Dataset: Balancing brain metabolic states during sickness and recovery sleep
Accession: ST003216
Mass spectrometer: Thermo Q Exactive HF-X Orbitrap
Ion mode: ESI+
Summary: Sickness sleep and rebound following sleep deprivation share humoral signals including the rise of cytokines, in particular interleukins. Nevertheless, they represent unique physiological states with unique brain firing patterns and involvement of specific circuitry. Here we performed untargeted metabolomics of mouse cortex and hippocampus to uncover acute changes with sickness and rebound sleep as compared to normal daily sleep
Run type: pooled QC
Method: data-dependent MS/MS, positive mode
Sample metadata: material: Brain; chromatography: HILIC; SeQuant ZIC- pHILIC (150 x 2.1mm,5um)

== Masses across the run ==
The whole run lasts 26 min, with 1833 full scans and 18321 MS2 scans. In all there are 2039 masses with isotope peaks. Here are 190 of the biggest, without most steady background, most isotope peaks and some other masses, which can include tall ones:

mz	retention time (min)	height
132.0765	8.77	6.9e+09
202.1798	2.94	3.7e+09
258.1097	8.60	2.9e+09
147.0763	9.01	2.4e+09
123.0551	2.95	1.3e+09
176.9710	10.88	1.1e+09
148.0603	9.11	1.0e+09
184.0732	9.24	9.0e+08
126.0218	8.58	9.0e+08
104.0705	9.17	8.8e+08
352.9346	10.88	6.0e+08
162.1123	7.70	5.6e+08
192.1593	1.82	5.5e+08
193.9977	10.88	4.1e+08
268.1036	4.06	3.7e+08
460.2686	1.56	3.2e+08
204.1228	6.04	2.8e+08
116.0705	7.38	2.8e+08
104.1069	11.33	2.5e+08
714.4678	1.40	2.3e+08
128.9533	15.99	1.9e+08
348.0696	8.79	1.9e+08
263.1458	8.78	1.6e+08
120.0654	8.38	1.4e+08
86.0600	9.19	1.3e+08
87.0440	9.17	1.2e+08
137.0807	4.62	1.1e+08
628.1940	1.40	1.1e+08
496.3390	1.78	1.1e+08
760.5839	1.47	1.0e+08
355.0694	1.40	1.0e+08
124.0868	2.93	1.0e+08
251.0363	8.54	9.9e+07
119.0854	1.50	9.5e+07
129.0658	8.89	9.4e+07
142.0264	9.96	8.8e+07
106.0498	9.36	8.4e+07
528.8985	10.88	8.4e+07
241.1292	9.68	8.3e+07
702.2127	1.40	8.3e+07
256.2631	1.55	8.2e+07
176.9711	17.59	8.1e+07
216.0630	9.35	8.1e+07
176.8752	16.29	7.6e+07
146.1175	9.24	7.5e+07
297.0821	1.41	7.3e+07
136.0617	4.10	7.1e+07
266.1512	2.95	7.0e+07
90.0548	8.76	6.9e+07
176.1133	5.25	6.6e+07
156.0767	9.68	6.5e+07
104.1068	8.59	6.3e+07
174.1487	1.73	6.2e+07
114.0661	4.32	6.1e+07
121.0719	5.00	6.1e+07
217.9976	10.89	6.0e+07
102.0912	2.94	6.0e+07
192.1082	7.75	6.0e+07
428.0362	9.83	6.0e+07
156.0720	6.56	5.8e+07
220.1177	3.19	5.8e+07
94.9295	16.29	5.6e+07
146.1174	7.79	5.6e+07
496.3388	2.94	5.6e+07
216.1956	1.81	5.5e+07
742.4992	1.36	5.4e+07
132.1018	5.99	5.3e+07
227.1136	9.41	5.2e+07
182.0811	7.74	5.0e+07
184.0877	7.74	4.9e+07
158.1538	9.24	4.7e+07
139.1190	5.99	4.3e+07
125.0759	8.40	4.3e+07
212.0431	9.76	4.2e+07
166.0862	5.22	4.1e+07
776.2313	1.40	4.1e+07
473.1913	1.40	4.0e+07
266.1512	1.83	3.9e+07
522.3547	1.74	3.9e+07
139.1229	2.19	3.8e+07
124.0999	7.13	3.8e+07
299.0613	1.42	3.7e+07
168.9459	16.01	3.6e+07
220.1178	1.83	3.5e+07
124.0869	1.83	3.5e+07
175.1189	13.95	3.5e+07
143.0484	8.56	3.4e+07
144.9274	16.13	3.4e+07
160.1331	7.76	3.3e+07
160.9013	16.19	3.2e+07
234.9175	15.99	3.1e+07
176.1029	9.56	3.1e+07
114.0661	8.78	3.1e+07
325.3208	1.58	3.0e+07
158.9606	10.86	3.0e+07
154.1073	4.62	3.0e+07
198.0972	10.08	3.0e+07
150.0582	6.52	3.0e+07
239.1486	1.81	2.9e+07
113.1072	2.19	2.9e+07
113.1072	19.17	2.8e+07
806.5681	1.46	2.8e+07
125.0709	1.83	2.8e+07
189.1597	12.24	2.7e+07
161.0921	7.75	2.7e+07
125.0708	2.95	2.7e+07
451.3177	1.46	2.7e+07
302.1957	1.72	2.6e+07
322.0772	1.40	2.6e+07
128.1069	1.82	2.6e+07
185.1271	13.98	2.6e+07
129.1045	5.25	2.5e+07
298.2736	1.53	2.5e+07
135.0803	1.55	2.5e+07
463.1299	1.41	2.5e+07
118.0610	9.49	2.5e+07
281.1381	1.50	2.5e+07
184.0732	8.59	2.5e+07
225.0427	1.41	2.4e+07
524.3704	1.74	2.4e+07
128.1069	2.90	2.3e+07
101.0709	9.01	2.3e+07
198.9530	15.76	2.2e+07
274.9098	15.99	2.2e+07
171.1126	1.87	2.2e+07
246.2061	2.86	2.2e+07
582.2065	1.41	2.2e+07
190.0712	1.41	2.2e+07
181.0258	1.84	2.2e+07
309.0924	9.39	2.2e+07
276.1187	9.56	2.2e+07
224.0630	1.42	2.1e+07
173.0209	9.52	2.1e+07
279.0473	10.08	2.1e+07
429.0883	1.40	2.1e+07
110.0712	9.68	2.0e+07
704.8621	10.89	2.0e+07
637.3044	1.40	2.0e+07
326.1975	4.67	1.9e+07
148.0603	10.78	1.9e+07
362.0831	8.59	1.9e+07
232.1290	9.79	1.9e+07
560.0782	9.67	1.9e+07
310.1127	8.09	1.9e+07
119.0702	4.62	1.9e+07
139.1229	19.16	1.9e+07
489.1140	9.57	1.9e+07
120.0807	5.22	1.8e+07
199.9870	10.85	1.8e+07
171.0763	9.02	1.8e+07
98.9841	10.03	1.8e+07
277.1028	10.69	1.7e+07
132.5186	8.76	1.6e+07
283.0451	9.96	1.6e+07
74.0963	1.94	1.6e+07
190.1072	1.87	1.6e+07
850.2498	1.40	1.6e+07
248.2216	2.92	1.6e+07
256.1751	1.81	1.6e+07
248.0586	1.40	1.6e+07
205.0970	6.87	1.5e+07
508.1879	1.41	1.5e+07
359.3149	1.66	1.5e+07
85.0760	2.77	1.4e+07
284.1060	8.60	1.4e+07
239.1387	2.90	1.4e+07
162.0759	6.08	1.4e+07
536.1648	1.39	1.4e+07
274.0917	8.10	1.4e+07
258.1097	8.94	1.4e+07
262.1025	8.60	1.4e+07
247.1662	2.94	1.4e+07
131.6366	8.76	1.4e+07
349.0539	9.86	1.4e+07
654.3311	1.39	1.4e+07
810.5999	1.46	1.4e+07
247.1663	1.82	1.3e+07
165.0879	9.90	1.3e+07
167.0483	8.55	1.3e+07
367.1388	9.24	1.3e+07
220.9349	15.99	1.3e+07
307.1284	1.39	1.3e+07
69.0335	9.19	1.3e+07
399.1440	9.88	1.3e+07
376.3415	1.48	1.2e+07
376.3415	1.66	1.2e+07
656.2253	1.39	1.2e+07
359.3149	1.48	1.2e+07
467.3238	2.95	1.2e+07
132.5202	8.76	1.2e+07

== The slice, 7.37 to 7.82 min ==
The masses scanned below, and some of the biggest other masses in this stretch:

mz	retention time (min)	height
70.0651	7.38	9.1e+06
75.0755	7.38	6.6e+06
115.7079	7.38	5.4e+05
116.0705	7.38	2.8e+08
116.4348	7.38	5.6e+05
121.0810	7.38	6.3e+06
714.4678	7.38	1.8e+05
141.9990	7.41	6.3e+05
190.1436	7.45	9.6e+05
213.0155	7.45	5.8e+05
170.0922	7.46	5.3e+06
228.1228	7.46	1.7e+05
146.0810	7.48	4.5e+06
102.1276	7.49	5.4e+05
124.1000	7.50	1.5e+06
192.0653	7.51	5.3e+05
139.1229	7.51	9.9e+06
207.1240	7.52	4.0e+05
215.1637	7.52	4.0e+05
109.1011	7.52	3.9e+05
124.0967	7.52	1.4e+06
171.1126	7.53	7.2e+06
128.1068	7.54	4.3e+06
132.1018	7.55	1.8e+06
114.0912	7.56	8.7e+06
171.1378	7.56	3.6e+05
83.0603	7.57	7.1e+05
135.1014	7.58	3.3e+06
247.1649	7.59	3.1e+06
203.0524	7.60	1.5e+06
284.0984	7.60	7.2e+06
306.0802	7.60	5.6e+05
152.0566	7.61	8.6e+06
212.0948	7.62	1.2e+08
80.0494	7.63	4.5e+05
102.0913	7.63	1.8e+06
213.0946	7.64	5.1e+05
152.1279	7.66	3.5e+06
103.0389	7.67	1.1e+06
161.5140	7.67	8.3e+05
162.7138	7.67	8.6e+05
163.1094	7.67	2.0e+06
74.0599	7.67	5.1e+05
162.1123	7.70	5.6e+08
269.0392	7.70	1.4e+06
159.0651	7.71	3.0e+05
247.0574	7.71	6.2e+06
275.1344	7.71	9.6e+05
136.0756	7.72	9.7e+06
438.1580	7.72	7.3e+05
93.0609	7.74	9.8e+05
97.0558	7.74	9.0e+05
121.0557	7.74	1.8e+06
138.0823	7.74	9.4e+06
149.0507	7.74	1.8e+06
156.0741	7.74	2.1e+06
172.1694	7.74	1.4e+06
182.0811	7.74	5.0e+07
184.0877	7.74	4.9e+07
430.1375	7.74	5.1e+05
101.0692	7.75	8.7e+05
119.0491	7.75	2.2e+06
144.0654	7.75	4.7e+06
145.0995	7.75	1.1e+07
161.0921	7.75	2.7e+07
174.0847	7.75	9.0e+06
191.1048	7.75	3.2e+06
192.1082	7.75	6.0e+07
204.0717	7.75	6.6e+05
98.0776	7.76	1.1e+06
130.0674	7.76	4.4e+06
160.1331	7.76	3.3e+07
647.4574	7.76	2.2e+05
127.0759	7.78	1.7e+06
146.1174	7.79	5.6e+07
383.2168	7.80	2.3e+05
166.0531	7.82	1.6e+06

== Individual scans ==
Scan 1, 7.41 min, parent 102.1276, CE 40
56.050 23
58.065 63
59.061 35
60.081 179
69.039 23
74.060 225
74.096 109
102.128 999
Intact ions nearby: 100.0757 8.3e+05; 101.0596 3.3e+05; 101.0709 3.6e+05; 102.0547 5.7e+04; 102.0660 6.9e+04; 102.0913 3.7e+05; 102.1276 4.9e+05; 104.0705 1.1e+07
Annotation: The ion is C6H16N+. Likely class: Organonitrogen compounds. May be an in-source fragment. The spectrum may be mixed.
Fragment ions:
- 58.065: C3H8N+ loss of C3H8
- 60.081: C3H10N+ loss of C3H6
- 74.096: C4H12N+ loss of C2H4
- 102.128: precursor

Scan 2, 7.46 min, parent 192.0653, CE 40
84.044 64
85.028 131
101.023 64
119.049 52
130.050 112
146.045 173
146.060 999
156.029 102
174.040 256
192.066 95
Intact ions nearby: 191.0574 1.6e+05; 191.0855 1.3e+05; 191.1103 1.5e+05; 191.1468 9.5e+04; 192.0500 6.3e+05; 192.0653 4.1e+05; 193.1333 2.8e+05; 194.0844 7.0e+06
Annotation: Likely formula C10H9NO3 ([M+H]+, ion C10H10NO3+). The spectrum may be mixed.
Fragment ions:
- 84.044: C4H6NO+
- 85.028: C4H5O2+
- 101.023: C4H5O3+ loss of C6H5N
- 119.049: C8H7O+ loss of C2H3NO2
- 146.060: C9H8NO+ loss of CH2O2
- 192.066: precursor
Candidates for C10H9NO3 [M+H]+, with the chance of each:
- 5-hydroxyindole-3-acetic acid, O=C(O)Cc1c[nH]c2ccc(O)cc12: 7%
- 2-oxo-1,2,3,4-tetrahydroquinoline-4-carboxylic acid, O=C(O)C1CC(O)=Nc2ccccc21: 7%
- (2-oxo-2,3-dihydro-1H-indol-3-yl)acetic acid, O=C(O)CC1C(O)=Nc2ccccc21: 3%
- not listed: 83%

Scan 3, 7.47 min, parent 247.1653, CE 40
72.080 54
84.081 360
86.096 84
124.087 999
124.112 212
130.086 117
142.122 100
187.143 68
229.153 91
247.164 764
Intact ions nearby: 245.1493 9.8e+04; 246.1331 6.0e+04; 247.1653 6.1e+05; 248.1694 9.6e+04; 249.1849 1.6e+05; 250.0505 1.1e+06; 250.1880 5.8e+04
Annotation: Ion formula probably C11H23N2O4+.

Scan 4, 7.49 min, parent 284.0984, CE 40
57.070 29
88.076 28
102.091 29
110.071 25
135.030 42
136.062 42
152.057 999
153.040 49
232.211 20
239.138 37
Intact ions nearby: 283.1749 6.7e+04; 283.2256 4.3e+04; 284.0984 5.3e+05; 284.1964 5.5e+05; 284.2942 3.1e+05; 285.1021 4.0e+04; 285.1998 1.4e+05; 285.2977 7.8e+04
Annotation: Likely formula C10H13N5O5 ([M+H]+, ion C10H14N5O5+). Likely class: Purine nucleosides.
Fragment ions:
- 135.030: C5H3N4O+
- 136.062: C5H6N5+
- 152.057: C5H6N5O+
- 153.040: C5H5N4O2+
Candidates for C10H13N5O5 [M+H]+, with the chance of each:
- Guanosine, Nc1nc2c(ncn2C2OC(CO)C(O)C2O)c(=O)[nH]1: 42%
- not listed: 58%

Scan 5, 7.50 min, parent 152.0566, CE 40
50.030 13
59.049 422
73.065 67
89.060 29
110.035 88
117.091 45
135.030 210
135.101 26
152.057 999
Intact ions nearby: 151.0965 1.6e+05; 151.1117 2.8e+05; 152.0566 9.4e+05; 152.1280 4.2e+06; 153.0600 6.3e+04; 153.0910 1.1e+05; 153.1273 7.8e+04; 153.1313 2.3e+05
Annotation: The ion is C5H6N5O+. The spectrum may be mixed.

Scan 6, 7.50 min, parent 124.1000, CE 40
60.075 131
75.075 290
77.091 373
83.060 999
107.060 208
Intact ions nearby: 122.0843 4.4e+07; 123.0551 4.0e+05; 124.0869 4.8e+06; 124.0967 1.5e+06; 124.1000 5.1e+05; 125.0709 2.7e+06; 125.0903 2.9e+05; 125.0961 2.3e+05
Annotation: By mass alone: 83.060 C4H7N2+. No confident formula. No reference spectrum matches. The spectrum may be mixed.

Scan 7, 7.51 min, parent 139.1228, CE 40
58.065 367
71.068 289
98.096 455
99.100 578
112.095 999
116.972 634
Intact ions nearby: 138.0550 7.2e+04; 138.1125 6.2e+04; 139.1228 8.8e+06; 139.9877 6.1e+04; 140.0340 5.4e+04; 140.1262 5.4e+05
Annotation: The ion is C8H15N2+. This scan alone may not settle the call. Some main peaks are unassigned, so the spectrum may be mixed.

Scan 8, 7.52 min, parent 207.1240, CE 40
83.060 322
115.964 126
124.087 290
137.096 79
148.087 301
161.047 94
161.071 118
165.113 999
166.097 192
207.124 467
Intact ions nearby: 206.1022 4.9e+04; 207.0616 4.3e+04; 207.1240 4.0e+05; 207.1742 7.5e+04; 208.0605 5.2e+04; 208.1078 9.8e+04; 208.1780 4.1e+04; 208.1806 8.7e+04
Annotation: The ion is C10H15N4O+.
Fragment ions:
- 83.060: C4H7N2+
- 124.087: C6H10N3+ loss of C4H5NO
- 148.087: C8H10N3+ loss of C2H5NO
- 161.071: C9H9N2O+ loss of CH6N2
- 165.113: C8H13N4+ loss of C2H2O
- 166.097: C8H12N3O+ loss of C2H3N
- 207.124: precursor

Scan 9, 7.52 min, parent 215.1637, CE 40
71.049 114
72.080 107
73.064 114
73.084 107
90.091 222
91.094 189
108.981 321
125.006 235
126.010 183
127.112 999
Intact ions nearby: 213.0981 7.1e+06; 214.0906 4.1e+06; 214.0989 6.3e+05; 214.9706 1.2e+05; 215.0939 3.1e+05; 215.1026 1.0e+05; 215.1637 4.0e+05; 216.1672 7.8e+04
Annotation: Ion formula probably C12H23O3+. This spectrum alone may not be enough to confirm it. The spectrum may be mixed.

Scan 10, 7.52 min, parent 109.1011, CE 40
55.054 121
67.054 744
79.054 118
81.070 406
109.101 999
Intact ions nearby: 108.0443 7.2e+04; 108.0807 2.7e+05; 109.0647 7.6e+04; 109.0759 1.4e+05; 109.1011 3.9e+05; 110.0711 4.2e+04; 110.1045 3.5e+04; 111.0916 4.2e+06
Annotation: The ion is C8H13+.
Fragment ions:
- 55.054: C4H7+ loss of C4H6
- 67.054: C5H7+ loss of C3H6
- 79.054: C6H7+ loss of C2H6
- 81.070: C6H9+ loss of C2H4
- 109.101: precursor

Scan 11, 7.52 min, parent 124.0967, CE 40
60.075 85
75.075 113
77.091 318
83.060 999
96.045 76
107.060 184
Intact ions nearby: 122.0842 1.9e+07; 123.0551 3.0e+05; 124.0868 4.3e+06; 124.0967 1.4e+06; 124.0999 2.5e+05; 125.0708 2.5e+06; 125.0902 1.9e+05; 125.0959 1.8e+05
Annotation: Ion formula probably C4H14NO3+. Another ion of the same compound would help confirm this. The spectrum may be mixed.

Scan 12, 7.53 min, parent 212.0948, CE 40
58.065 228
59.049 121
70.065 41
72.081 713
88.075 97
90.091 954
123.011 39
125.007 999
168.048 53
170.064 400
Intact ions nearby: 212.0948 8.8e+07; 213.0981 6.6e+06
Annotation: Likely formula C7H17NO4S ([M+H]+, ion C7H18NO4S+). Likely class: Organic sulfonic acids and derivatives.
Fragment ions:
- 58.065: C3H8N+
- 59.049: C3H7O+
- 70.065: C4H8N+
- 72.081: C4H10N+
- 88.075: C4H10NO+
- 90.091: C4H12NO+
Candidates for C7H17NO4S [M+H]+, with the chance of each:
- C[N+](C)(CCO)CCCS(=O)(=O)[O-]: 34%
- CCN(CCO)CCCS(=O)(=O)O (in silico): 4%
- not listed: 62%

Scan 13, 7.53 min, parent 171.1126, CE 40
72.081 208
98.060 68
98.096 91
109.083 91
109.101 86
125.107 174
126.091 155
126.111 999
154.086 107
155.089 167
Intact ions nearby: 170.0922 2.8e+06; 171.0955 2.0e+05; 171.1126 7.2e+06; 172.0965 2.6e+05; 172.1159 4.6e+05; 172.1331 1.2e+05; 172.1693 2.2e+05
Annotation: Likely formula C8H14N2O2 ([M+H]+, ion C8H15N2O2+). Some main peaks are unassigned, so the spectrum may be mixed.

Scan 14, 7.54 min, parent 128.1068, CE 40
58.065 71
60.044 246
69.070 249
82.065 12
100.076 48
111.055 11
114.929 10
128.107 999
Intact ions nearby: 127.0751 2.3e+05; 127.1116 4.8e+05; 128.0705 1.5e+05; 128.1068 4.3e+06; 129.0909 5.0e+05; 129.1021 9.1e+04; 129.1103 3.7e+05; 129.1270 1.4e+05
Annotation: The ion is C7H14NO+.
Fragment ions:
- 58.065: C3H8N+ loss of C4H6O
- 60.044: C2H6NO+ loss of C5H8
- 69.070: C5H9+ loss of C2H5NO
- 82.065: C5H8N+ loss of C2H6O
- 100.076: C5H10NO+ loss of C2H4
- 128.107: precursor

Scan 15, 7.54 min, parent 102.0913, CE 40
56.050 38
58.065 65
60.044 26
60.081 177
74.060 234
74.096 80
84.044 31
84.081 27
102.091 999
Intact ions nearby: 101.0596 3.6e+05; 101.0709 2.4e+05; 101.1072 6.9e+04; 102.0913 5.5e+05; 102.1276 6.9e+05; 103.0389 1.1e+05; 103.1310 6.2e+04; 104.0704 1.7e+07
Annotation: The ion is C5H12NO+. Likely class: Carboxylic acids and derivatives. May be an in-source fragment.
Fragment ions:
- 56.050: C3H6N+ loss of C2H6O
- 58.065: C3H8N+ loss of C2H4O
- 60.044: C2H6NO+ loss of C3H6
- 60.081: C3H10N+ loss of C2H2O
- 74.060: C3H8NO+ loss of C2H4
- 74.096: C4H12N+ loss of CO
- 84.081: C5H10N+ loss of H2O
- 102.091: precursor

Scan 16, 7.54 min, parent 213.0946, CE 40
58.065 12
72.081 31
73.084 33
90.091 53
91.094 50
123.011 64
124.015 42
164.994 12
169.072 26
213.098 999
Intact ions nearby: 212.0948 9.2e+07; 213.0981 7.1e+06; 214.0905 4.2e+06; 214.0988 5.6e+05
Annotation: By mass alone: 169.072 C6H9N4O2+, 90.091 C4H12NO+, 58.065 C3H8N+. No confident formula. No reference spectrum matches. The spectrum may be mixed.

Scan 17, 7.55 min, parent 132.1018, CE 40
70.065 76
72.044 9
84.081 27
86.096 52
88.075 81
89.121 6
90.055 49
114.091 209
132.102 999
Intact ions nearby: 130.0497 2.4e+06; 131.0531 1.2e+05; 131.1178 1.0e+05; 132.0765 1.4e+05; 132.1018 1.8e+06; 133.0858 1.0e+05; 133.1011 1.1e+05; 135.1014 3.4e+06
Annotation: [M+H]+ of C6H13NO2. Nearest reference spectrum 4-(2-Hydroxyethyl)morpholine, OCCN1CCOCC1; the fit is partial, so an isomer is as likely.
Fragment ions:
- 70.065: C4H8N+ loss of C2H6O2
- 84.081: C5H10N+ loss of CH4O2
- 86.096: C5H12N+ loss of CH2O2
- 88.075: C4H10NO+ loss of C2H4O
- 114.091: C6H12NO+ loss of H2O
- 132.102: precursor

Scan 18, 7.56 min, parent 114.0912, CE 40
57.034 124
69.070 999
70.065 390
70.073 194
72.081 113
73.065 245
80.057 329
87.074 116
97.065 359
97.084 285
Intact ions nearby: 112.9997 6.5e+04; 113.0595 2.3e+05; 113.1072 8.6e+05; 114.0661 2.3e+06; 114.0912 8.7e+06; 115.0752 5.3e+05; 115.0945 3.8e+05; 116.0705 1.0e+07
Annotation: Likely formula C6H11NO ([M+H]+, ion C6H12NO+).
Fragment ions:
- 57.034: C3H5O+ loss of C3H7N
- 69.070: C5H9+ loss of CH3NO
- 70.065: C4H8N+ loss of C2H4O
- 72.081: C4H10N+ loss of C2H2O
- 73.065: C4H9O+ loss of C2H3N
- 97.065: C6H9O+ loss of NH3

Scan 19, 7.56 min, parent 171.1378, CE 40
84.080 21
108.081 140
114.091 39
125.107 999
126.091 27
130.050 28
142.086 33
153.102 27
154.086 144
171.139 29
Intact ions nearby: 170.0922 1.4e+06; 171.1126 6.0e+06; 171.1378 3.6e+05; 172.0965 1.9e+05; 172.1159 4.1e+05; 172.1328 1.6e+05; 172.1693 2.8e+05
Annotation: Ion formula probably C10H19O2+. The spectrum may be mixed.

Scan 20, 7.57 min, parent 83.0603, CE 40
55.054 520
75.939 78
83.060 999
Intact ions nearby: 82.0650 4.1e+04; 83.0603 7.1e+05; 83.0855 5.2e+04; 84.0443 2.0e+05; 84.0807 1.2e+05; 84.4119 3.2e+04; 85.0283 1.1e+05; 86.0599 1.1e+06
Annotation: The ion is C4H7N2+. This scan alone may not settle the call.

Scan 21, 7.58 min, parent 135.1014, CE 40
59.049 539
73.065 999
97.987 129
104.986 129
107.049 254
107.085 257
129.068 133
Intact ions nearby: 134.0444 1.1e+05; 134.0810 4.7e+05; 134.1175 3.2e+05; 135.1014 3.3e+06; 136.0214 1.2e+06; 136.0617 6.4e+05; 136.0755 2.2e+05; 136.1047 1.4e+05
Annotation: Likely formula C6H14O3 ([M+H]+, ion C6H15O3+). Likely class: Organooxygen compounds.
Fragment ions:
- 59.049: C3H7O+ loss of C3H8O2
- 73.065: C4H9O+ loss of C2H6O2

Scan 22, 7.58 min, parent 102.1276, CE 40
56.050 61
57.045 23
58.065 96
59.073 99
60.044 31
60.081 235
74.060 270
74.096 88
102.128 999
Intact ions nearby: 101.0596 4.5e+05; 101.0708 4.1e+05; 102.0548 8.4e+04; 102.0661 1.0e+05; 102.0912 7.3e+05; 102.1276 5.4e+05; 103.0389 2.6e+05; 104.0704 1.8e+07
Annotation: The ion is C6H16N+. Likely class: Organonitrogen compounds. This scan alone may not settle the call. The spectrum may be mixed.
Fragment ions:
- 58.065: C3H8N+ loss of C3H8
- 60.081: C3H10N+ loss of C3H6
- 74.096: C4H12N+ loss of C2H4
- 102.128: precursor

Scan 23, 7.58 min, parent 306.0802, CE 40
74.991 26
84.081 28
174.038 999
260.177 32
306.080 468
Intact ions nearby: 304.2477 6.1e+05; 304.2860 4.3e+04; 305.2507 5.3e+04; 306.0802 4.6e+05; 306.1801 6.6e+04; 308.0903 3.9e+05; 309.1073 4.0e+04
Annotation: Appears at about the same time as scan 4, and the two masses fit one molecule, C10H13N5O5, as [M+H]+ there and [M+Na]+ here. So this ion is probably C10H13N5NaO5+.
Fragment ions:
- 174.038: C5H5N5NaO+
- 306.080: precursor
Candidates for C10H13N5O5 [M+Na]+, with the chance of each:
- Guanosine, Nc1nc2c(ncn2C2OC(CO)C(O)C2O)c(=O)[nH]1: 48%
- not listed: 52%

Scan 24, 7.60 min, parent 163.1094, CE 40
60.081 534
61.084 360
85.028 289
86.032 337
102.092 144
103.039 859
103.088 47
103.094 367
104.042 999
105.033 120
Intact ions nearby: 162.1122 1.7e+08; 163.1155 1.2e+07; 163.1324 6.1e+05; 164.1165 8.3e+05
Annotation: By mass alone: 103.039 C4H7O3+, 102.092 C5H12NO+, 60.081 C3H10N+. No confident formula. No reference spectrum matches. The spectrum may be mixed.

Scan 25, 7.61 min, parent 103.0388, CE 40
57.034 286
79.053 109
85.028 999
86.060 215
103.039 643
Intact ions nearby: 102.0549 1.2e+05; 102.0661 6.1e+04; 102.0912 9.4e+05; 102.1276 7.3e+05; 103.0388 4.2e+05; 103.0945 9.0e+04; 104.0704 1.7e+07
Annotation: The ion is C4H7O3+.
Fragment ions:
- 57.034: C3H5O+ loss of CH2O2
- 85.028: C4H5O2+ loss of H2O
- 103.039: precursor
Candidates for C4H6O3 [M+H]+, with the chance of each:
- Acetic anhydride, CC(=O)OC(C)=O: 14%
- 4-hydroxy-4-methyloxetan-2-one, CC1(O)CC(=O)O1: 11%
- Acetoacetic acid, CC(=O)CC(=O)O: 5%
- 2,3-dihydroxycyclopropane-1-carbaldehyde, O=CC1C(O)C1O: 5%
- Succinic acid semialdehyde, O=CCCC(=O)O: 4%
- not listed: 61%

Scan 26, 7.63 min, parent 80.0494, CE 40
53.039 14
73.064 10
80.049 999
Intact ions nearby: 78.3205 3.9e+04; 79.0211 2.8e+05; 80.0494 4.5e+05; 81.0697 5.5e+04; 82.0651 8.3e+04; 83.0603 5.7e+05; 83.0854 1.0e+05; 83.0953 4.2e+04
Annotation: The ion is C5H6N+. May be an in-source fragment.
Fragment ions:
- 53.039: C4H5+ loss of HCN
- 80.049: precursor

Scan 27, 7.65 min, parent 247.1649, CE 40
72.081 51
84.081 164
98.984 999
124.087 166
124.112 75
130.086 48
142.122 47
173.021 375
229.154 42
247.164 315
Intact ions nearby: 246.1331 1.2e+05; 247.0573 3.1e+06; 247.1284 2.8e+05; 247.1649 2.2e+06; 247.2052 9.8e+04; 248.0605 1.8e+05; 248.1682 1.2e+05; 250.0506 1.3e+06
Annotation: Ion formula probably C11H23N2O4+. This scan alone may not settle the call. Some main peaks are unassigned, so the spectrum may be mixed. The spectrum may be mixed.

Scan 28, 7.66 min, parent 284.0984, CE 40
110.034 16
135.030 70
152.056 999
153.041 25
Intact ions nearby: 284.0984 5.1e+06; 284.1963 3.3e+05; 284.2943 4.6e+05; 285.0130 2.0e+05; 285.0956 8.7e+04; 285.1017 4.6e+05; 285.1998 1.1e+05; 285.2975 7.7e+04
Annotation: Likely formula C10H13N5O5 ([M+H]+, ion C10H14N5O5+). Likely class: Purine nucleosides.
Fragment ions:
- 135.030: C5H3N4O+
- 152.056: C5H6N5O+
Candidates for C10H13N5O5 [M+H]+, with the chance of each:
- Guanosine, Nc1nc2c(ncn2C2OC(CO)C(O)C2O)c(=O)[nH]1: 43%
- not listed: 57%

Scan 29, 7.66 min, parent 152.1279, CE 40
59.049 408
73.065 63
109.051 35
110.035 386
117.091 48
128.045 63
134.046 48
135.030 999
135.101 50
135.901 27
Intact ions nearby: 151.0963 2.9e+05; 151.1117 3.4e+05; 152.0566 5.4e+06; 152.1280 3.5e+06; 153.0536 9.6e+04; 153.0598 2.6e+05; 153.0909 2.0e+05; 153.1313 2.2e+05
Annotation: Likely formula C6H14O3 ([M+NH4]+, ion C6H18NO3+). The spectrum may be mixed.

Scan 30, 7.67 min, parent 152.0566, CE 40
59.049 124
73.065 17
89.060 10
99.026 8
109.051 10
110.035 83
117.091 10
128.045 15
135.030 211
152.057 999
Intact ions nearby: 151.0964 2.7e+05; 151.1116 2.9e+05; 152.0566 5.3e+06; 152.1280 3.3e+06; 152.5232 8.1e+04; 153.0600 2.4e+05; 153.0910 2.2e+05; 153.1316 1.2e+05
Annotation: Comes out with scan 28, whose fragments include this mass, so it may be a piece formed before the scan. From this scan alone: The ion is C5H6N5O+. Likely class: Imidazopyrimidines.
Fragment ions:
- 109.051: C4H5N4+ loss of HNCO
- 110.035: C4H4N3O+ loss of CH2N2
- 135.030: C5H3N4O+ loss of NH3
- 152.057: precursor

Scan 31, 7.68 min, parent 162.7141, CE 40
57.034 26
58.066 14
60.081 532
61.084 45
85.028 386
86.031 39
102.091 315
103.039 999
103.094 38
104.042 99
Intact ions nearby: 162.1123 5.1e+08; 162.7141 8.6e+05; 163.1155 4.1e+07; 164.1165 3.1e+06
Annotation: No confident formula. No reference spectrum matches. The spectrum may be mixed.

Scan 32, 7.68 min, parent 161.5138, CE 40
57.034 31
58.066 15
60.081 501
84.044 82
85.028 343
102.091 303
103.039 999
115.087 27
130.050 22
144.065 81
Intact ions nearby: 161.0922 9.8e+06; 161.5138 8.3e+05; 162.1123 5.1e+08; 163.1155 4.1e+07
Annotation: No confident formula. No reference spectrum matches. The spectrum may be mixed.

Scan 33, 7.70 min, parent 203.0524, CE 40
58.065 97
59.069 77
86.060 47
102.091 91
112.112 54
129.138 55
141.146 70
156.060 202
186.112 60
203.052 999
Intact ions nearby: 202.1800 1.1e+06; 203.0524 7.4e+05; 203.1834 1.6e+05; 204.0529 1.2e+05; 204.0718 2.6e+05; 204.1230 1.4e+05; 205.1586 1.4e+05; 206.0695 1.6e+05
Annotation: No confident formula. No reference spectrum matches.

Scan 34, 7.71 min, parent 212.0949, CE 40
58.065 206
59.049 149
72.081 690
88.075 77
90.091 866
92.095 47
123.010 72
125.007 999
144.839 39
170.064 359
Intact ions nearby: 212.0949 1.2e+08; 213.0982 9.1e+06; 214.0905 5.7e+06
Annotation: Likely formula C7H17NO4S ([M+H]+, ion C7H18NO4S+). Likely class: Organic sulfonic acids and derivatives.
Fragment ions:
- 58.065: C3H8N+
- 59.049: C3H7O+
- 72.081: C4H10N+
- 88.075: C4H10NO+
- 90.091: C4H12NO+
- 123.010: C3H7O3S+ loss of C4H11NO
Candidates for C7H17NO4S [M+H]+, with the chance of each:
- C[N+](C)(CCO)CCCS(=O)(=O)[O-]: 34%
- CCN(CCO)CCCS(=O)(=O)O (in silico): 4%
- not listed: 62%

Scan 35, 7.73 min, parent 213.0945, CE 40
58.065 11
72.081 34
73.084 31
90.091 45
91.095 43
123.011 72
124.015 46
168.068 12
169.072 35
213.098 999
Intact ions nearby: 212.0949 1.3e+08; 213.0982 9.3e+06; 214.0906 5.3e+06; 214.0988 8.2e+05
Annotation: By mass alone: 90.091 C4H12NO+, 58.065 C3H8N+. No confident formula. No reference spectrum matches. The spectrum may be mixed.

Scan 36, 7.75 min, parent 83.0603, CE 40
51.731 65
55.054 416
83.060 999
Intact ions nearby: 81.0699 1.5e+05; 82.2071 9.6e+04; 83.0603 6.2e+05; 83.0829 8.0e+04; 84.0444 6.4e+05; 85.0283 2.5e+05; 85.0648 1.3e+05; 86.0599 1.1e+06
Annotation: The ion is C4H7N2+. This scan alone may not settle the call.

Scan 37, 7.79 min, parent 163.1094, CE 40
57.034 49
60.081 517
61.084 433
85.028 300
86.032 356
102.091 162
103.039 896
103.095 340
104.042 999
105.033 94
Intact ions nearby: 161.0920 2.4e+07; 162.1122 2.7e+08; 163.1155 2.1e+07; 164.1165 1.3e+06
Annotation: By mass alone: 103.039 C4H7O3+, 102.091 C5H12NO+, 60.081 C3H10N+. No confident formula. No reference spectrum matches. The spectrum may be mixed.

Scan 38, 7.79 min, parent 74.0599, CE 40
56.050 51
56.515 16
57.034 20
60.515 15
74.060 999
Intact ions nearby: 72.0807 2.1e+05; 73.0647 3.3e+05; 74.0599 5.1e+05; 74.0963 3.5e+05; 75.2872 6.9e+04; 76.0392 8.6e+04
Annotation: The ion is C3H8NO+. May be an in-source fragment.
Fragment ions:
- 56.050: C3H6N+ loss of H2O
- 57.034: C3H5O+ loss of NH3
- 74.060: precursor

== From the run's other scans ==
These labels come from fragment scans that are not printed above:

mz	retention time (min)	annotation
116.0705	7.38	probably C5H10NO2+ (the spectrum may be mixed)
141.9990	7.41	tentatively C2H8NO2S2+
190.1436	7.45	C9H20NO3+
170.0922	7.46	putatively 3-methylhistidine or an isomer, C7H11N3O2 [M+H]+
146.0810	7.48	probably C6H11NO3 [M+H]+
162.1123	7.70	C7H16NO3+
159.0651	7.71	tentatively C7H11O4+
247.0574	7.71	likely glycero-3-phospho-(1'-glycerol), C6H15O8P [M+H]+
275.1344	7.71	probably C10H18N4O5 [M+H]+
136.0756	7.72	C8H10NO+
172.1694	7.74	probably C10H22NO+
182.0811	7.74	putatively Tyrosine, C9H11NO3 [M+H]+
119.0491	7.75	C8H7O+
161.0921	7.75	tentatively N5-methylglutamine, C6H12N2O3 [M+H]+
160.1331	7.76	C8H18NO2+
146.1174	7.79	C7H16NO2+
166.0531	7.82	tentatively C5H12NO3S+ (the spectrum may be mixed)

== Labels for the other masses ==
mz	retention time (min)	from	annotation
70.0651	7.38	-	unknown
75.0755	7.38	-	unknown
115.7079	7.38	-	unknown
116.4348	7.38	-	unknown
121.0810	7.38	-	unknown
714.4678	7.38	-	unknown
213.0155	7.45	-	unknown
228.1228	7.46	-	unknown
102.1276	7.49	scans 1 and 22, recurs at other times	C6H16N+ (the spectrum may be mixed) (perhaps background, or a peak's tail)
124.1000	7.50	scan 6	unknown
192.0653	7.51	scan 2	probably C10H9NO3 [M+H]+ (the spectrum may be mixed)
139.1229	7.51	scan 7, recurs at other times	probably C8H15N2+ (the spectrum may be mixed) (perhaps background, or a peak's tail)
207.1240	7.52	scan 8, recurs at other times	C10H15N4O+ (perhaps background, or a peak's tail)
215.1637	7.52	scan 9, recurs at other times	tentatively C12H23O3+ (the spectrum may be mixed) (perhaps background, or a peak's tail)
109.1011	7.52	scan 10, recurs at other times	C8H13+ (perhaps background, or a peak's tail)
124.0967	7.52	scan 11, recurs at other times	tentatively C4H14NO3+ (the spectrum may be mixed) (perhaps background, or a peak's tail)
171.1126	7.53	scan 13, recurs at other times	probably C8H14N2O2 [M+H]+ (the spectrum may be mixed) (perhaps background, or a peak's tail)
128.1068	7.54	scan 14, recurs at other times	C7H14NO+ (perhaps background, or a peak's tail)
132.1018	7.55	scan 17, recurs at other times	tentatively 4-(2-Hydroxyethyl)morpholine or an isomer, C6H13NO2 [M+H]+, usually a lab contaminant (perhaps background, or a peak's tail)
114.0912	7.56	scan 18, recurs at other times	probably C6H11NO [M+H]+ (perhaps background, or a peak's tail)
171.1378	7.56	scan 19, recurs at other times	tentatively C10H19O2+ (the spectrum may be mixed) (perhaps background, or a peak's tail)
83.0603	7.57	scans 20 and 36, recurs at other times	probably C4H7N2+ (perhaps background, or a peak's tail)
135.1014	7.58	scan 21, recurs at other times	probably C6H14O3 [M+H]+ (perhaps background, or a peak's tail)
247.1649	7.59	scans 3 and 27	tentatively C11H23N2O4+
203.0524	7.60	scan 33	unknown
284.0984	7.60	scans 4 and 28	probably C10H13N5O5 [M+H]+
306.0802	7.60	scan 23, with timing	probably [M+Na]+ of the molecule that gives 284.0984 (C10H13N5O5)
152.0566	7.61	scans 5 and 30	probably C5H6N5O+ (the spectrum may be mixed)
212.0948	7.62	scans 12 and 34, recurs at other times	probably C7H17NO4S [M+H]+ (perhaps background, or a peak's tail)
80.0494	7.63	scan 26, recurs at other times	probably C5H6N+ (perhaps background, or a peak's tail)
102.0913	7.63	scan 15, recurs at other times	C5H12NO+ (perhaps background, or a peak's tail)
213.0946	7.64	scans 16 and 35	unknown
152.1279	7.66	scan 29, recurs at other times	probably C6H14O3 [M+NH4]+ (the spectrum may be mixed) (perhaps background, or a peak's tail)
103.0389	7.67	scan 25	C4H7O3+
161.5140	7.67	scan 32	unknown
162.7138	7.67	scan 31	unknown
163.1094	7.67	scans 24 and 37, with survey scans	probably an isotope peak of 162.1123
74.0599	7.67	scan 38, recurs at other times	C3H8NO+ (perhaps background, or a peak's tail)
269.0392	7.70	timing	probably [M+Na]+ of the molecule that gives 247.0574 (likely glycero-3-phospho-(1'-glycerol))
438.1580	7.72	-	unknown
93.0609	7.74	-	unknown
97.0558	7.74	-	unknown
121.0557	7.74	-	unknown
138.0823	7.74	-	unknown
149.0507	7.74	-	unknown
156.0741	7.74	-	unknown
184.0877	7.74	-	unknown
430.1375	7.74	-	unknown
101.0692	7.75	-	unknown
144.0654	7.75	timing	probably [M+H-NH3]+ of the molecule that gives 161.0921 (tentatively N5-methylglutamine)
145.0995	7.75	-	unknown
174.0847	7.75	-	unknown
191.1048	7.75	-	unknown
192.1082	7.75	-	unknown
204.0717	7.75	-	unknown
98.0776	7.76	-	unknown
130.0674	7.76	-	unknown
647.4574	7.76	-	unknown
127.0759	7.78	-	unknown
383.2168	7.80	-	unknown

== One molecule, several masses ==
- At 7.60 min, 2 masses probably come from one molecule, C10H13N5O5: 284.0984 [M+H]+ and 306.0802 [M+Na]+.
- At 7.71 min, 2 masses probably come from one molecule, likely glycero-3-phospho-(1'-glycerol) (C6H15O8P): 247.0574 [M+H]+ and 269.0392 [M+Na]+.
- At 7.75 min, 2 masses probably come from one molecule, tentatively N5-methylglutamine (C6H12N2O3): 161.0921 [M+H]+ and 144.0654 [M+H-NH3]+.